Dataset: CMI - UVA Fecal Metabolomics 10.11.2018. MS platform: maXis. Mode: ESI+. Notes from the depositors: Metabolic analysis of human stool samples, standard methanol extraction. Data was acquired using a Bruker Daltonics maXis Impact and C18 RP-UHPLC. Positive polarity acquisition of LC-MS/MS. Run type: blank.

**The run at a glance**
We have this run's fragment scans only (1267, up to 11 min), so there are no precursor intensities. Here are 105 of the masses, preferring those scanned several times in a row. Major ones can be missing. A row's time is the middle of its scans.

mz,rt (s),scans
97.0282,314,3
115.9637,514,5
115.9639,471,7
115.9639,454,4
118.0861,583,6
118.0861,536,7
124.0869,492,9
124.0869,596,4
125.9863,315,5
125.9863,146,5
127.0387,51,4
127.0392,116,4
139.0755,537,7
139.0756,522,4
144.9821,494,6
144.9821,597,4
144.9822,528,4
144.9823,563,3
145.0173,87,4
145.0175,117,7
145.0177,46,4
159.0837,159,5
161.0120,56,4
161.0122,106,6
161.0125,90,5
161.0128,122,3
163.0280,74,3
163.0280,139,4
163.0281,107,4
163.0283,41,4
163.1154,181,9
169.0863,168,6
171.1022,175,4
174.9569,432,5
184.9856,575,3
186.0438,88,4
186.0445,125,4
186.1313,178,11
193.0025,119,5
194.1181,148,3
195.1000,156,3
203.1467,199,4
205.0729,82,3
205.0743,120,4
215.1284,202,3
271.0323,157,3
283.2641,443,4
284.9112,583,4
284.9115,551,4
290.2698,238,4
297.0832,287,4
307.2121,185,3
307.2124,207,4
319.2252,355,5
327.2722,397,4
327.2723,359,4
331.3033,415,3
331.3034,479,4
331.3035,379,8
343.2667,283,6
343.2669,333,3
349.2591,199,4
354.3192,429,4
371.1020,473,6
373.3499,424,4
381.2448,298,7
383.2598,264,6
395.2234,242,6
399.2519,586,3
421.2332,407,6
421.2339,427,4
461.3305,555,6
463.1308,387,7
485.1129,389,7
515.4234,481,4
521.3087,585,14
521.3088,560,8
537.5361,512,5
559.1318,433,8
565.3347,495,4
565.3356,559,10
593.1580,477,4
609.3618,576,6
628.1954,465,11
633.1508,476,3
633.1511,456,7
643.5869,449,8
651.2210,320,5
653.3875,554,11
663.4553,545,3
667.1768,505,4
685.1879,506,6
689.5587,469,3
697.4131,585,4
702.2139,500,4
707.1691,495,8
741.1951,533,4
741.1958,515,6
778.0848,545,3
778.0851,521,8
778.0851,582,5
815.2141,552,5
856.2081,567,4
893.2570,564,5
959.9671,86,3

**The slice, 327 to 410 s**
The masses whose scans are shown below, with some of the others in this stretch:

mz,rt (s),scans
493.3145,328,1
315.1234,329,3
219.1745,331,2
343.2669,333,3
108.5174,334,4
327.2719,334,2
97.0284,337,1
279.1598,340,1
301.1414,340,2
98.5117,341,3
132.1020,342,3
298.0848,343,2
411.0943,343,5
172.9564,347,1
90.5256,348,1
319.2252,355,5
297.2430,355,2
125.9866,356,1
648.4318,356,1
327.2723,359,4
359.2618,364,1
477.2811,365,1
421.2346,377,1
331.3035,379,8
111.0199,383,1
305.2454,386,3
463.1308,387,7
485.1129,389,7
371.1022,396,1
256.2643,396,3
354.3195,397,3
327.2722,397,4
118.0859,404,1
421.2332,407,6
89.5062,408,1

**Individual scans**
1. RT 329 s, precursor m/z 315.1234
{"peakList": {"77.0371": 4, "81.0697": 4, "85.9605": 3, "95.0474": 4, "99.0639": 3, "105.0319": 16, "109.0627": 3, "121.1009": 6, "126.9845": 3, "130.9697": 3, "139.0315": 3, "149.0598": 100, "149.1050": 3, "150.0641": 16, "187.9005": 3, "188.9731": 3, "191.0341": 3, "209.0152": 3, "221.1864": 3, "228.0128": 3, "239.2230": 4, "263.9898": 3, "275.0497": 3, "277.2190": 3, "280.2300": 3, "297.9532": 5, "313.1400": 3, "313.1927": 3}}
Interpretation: Tentatively Diethylene glycol dibenzoate, O=C(OCCOCCOC(=O)c1ccccc1)c1ccccc1 or a related isomer (C18H18O5, [M+H]+).
Structure candidates for C18H18O5 [M+H]+, most likely first: Diethylene glycol dibenzoate, O=C(OCCOCCOC(=O)c1ccccc1)c1ccccc1, p=0.43 | something else, p=0.57
Annotated peaks: 121.1009 C9H13+ | 149.0598 C9H9O2+

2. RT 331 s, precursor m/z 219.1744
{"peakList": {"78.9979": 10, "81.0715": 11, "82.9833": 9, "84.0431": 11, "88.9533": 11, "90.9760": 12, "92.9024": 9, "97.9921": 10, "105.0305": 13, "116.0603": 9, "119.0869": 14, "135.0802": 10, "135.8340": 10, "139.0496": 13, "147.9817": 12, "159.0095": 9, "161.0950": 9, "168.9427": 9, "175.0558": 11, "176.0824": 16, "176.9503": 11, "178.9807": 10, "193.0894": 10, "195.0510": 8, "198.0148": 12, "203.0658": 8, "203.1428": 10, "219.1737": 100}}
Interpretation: Tentative composition C15H23O+. This scan alone may not settle the call. Much of the strong signal is not assigned to this ion.

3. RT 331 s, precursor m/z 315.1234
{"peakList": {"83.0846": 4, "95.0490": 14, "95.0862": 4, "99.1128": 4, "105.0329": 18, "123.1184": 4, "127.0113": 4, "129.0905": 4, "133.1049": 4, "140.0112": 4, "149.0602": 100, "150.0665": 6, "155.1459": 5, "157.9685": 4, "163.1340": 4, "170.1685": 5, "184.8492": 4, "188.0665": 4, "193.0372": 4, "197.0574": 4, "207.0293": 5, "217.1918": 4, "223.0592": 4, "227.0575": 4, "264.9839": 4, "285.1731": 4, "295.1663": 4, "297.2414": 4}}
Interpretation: Tentatively Diethylene glycol dibenzoate, O=C(OCCOCCOC(=O)c1ccccc1)c1ccccc1 or a related isomer (C18H18O5, [M+H]+).
Structure candidates for C18H18O5 [M+H]+, most likely first: Diethylene glycol dibenzoate, O=C(OCCOCCOC(=O)c1ccccc1)c1ccccc1, p=0.43 | something else, p=0.57
Annotated peaks: 95.0490 C6H7O+ | 105.0329 C7H5O+ | 149.0602 C9H9O2+ | 207.0293 C10H7O5+ | 223.0592 C11H11O5+ (loss of C7H8)

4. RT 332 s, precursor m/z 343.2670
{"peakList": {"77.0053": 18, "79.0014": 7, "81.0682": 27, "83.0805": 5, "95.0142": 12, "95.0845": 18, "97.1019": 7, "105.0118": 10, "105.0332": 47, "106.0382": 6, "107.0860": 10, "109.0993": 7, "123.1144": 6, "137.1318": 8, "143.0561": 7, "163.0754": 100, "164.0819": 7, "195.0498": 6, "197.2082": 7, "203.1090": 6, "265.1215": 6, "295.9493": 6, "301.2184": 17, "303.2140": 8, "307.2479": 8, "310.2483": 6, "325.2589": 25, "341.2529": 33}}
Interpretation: Precursor loses C3H6 to 301.2184. Fragments with one fitting formula: 107.0860 C8H11+, 97.1019 C7H13+. Formula candidates: C20H39O2S+, score 0.13. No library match.

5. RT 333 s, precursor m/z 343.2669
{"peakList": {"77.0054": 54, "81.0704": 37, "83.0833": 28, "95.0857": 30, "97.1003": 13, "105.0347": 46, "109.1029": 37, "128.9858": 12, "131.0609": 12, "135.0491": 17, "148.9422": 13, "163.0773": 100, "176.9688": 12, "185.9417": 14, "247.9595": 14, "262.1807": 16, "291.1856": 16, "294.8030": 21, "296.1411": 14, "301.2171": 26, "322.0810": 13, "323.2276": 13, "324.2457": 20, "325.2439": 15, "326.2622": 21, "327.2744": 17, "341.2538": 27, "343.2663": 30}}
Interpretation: Fragments with one fitting formula: 97.1003 C7H13+, 95.0857 C7H11+, 81.0704 C6H9+. No confident formula. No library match.

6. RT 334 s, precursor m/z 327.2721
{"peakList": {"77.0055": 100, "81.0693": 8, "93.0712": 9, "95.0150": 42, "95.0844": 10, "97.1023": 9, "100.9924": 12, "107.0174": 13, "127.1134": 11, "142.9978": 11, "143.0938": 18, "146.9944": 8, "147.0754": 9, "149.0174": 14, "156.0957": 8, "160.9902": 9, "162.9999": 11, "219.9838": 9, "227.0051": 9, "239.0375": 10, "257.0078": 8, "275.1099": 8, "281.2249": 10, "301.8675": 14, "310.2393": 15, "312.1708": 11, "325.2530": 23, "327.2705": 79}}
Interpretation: Fragments with one fitting formula: 97.1023 C7H13+, 93.0712 C7H9+. No confident formula. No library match.

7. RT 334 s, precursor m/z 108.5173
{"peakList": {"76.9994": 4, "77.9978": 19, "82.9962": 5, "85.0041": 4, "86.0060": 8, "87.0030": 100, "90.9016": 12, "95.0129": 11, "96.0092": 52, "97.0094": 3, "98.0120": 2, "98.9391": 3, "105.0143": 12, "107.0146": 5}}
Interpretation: No confident formula. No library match.

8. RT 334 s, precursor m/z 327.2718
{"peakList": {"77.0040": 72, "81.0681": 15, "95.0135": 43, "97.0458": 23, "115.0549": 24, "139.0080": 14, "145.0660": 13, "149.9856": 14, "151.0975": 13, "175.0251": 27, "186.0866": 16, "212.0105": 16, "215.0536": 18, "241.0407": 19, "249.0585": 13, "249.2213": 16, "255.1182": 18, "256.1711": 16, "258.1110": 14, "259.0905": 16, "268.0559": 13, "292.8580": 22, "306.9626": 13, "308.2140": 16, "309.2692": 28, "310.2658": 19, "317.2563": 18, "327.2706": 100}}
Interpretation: Fragments with one fitting formula: 115.0549 C9H7+, 95.0135 C5H3O2+. No confident formula. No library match.

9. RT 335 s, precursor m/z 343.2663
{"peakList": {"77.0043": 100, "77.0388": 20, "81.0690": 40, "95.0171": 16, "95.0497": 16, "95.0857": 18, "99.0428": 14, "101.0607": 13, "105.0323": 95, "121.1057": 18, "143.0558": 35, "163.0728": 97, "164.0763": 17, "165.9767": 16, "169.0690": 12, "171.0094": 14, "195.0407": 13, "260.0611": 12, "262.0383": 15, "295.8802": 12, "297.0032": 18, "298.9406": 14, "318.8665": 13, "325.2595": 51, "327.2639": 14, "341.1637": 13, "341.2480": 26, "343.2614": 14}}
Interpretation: Fragments with one fitting formula: 101.0607 C5H9O2+, 95.0857 C7H11+, 77.0388 C6H5+. No confident formula. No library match.

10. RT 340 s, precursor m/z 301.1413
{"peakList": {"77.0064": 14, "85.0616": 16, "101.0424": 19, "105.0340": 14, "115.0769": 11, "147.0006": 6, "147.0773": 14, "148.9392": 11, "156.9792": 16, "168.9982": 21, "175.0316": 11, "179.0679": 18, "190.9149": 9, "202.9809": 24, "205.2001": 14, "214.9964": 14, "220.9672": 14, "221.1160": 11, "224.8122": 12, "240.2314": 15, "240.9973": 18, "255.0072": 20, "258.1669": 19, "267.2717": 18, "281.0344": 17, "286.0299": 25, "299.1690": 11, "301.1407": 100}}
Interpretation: Tentative composition C16H22NaO4+. This scan alone may not settle the call. Much of the strong signal is not assigned to this ion.

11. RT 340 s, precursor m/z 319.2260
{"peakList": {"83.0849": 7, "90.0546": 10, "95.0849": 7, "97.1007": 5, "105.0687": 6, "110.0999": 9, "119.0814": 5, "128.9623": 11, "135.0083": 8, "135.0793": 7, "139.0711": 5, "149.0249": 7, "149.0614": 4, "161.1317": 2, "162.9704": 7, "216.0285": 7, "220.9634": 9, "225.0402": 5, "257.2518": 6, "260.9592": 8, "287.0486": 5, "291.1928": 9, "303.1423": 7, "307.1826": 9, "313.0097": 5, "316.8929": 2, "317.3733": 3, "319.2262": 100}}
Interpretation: Tentative composition C20H31O3+. This scan alone may not settle the call.

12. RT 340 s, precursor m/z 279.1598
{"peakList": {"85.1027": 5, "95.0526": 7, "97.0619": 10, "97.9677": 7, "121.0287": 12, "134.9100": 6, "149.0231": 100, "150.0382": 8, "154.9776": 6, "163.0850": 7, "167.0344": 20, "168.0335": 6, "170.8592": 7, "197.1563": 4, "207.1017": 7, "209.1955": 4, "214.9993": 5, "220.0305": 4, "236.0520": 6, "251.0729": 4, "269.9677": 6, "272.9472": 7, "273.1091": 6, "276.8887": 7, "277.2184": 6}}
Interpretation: Likely formula C16H22O4 ([M+H]+, ion C16H23O4+). Class: Benzene and substituted derivatives.
Annotated peaks: 121.0287 C7H5O2+ | 149.0231 C8H5O3+ | 167.0344 C8H7O4+ | 207.1017 C12H15O3+ (loss of C4H8O)

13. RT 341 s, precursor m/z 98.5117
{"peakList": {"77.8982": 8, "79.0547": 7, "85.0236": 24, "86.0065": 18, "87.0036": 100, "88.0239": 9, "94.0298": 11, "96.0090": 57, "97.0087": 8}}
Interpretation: No confident formula. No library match.

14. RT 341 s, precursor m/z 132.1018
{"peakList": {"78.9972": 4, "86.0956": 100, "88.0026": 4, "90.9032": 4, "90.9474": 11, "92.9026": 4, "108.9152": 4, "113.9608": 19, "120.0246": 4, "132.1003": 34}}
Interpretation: Likely formula C6H13NO2 ([M+H]+, ion C6H14NO2+). Class: Carboxylic acids and derivatives. This scan alone may not settle the call.
Structure candidates for C6H13NO2 [M+H]+, most likely first: Leucine, CC(C)CC(N)C(=O)O, p=0.24 | something else, p=0.76
Annotated peaks: 86.0956 C5H12N+ (loss of CH2O2)

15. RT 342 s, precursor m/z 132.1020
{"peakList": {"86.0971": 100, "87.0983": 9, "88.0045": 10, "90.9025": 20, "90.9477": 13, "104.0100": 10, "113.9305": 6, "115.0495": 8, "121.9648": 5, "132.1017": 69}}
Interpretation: Likely formula C6H13NO2 ([M+H]+, ion C6H14NO2+). Class: Carboxylic acids and derivatives.
Structure candidates for C6H13NO2 [M+H]+, most likely first: Leucine, CC(C)CC(N)C(=O)O, p=0.26 | something else, p=0.74
Annotated peaks: 86.0971 C5H12N+ (loss of CH2O2) | 132.1017 C6H14NO2+ (precursor)

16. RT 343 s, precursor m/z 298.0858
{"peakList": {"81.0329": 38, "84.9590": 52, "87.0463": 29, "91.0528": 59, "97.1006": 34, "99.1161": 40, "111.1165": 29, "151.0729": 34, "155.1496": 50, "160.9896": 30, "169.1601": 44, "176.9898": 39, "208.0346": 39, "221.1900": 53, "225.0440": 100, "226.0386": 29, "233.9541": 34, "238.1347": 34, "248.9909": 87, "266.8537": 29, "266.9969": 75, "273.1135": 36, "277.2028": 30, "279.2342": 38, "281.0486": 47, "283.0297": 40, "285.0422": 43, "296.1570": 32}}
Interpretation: Fragments with one fitting formula: 111.1165 C8H15+, 97.1006 C7H13+. No confident formula. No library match.

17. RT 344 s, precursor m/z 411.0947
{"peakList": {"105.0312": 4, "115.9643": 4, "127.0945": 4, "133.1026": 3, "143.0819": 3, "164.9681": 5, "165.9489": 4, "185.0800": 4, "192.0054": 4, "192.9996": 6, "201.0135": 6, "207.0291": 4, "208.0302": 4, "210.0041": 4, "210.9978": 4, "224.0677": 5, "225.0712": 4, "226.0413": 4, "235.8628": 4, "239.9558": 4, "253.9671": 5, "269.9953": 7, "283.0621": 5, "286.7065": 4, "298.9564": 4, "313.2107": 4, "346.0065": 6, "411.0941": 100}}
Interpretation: Tentative composition C20H15F3N2NaO3+. Another ion of the same compound would help confirm this.

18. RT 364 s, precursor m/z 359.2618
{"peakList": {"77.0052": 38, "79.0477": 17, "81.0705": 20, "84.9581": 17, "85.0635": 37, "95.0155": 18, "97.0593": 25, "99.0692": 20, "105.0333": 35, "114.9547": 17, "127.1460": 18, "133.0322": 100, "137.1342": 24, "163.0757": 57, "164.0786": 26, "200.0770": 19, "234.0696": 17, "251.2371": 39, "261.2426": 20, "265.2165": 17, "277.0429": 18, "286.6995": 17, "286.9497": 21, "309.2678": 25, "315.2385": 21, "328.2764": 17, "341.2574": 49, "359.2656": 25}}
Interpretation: Fragments with one fitting formula: 81.0705 C6H9+. No confident formula. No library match.

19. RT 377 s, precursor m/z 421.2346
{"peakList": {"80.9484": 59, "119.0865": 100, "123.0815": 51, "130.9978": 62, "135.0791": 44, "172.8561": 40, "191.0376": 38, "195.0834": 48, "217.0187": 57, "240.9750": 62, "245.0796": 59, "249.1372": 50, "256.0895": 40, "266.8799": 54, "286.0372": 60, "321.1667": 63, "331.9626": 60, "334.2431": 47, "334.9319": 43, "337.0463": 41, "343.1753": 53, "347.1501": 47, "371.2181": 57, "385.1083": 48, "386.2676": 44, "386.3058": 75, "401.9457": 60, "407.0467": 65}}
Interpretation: Fragments with one fitting formula: 123.0815 C8H11O+, 119.0865 C9H11+. No confident formula. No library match.

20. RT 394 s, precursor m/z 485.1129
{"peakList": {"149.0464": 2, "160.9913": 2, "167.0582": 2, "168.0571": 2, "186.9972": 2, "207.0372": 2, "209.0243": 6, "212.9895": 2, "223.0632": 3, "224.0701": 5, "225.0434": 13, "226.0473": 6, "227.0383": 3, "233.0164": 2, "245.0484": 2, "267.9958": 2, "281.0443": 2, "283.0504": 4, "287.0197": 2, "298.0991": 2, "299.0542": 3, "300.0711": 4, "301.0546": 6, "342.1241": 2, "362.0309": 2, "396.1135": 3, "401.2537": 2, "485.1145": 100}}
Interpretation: Reads as siloxane background ion.

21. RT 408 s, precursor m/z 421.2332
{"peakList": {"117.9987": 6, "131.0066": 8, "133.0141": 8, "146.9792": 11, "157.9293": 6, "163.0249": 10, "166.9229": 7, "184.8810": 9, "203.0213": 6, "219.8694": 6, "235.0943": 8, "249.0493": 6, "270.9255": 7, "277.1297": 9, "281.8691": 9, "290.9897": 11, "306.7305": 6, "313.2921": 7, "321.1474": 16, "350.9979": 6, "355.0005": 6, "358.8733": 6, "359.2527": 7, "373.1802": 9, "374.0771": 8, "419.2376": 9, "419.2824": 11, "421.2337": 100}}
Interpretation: Tentative composition C18H39NaO7P+. This scan alone may not settle the call.

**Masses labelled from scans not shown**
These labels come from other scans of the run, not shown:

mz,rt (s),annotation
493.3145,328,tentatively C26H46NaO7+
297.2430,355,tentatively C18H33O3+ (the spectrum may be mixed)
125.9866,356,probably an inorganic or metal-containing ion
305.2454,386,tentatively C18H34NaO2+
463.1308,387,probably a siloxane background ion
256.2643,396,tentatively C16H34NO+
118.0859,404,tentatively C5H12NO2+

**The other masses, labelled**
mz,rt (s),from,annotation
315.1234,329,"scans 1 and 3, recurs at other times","tentatively Diethylene glycol dibenzoate or an isomer, C18H18O5 [M+H]+, usually a lab contaminant (perhaps background, or a peak's tail)"
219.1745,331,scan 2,tentatively C15H23O+ (the spectrum may be mixed)
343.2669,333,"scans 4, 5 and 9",unknown
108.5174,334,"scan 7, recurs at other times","unknown (perhaps background, or a peak's tail)"
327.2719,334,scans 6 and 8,unknown
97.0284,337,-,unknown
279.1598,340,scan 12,probably C16H22O4 [M+H]+
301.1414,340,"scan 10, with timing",probably [M+Na]+ of the molecule that gives 279.1598 (C16H22O4)
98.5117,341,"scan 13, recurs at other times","unknown (perhaps background, or a peak's tail)"
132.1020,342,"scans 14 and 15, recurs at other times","probably C6H13NO2 [M+H]+ (perhaps background, or a peak's tail)"
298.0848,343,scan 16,unknown
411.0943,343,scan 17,tentatively C20H15F3N2NaO3+
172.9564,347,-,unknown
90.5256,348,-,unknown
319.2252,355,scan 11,tentatively C20H31O3+
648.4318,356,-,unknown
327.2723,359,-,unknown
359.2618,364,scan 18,unknown
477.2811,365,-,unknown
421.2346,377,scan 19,unknown
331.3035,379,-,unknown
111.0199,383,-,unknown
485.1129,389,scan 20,probably a siloxane background ion
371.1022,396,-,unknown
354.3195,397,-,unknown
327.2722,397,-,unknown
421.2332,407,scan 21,tentatively C18H39NaO7P+
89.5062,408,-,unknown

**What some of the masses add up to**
- At 340 s, 2 masses probably come from one molecule, C16H22O4: 279.1598 [M+H]+ and 301.1414 [M+Na]+.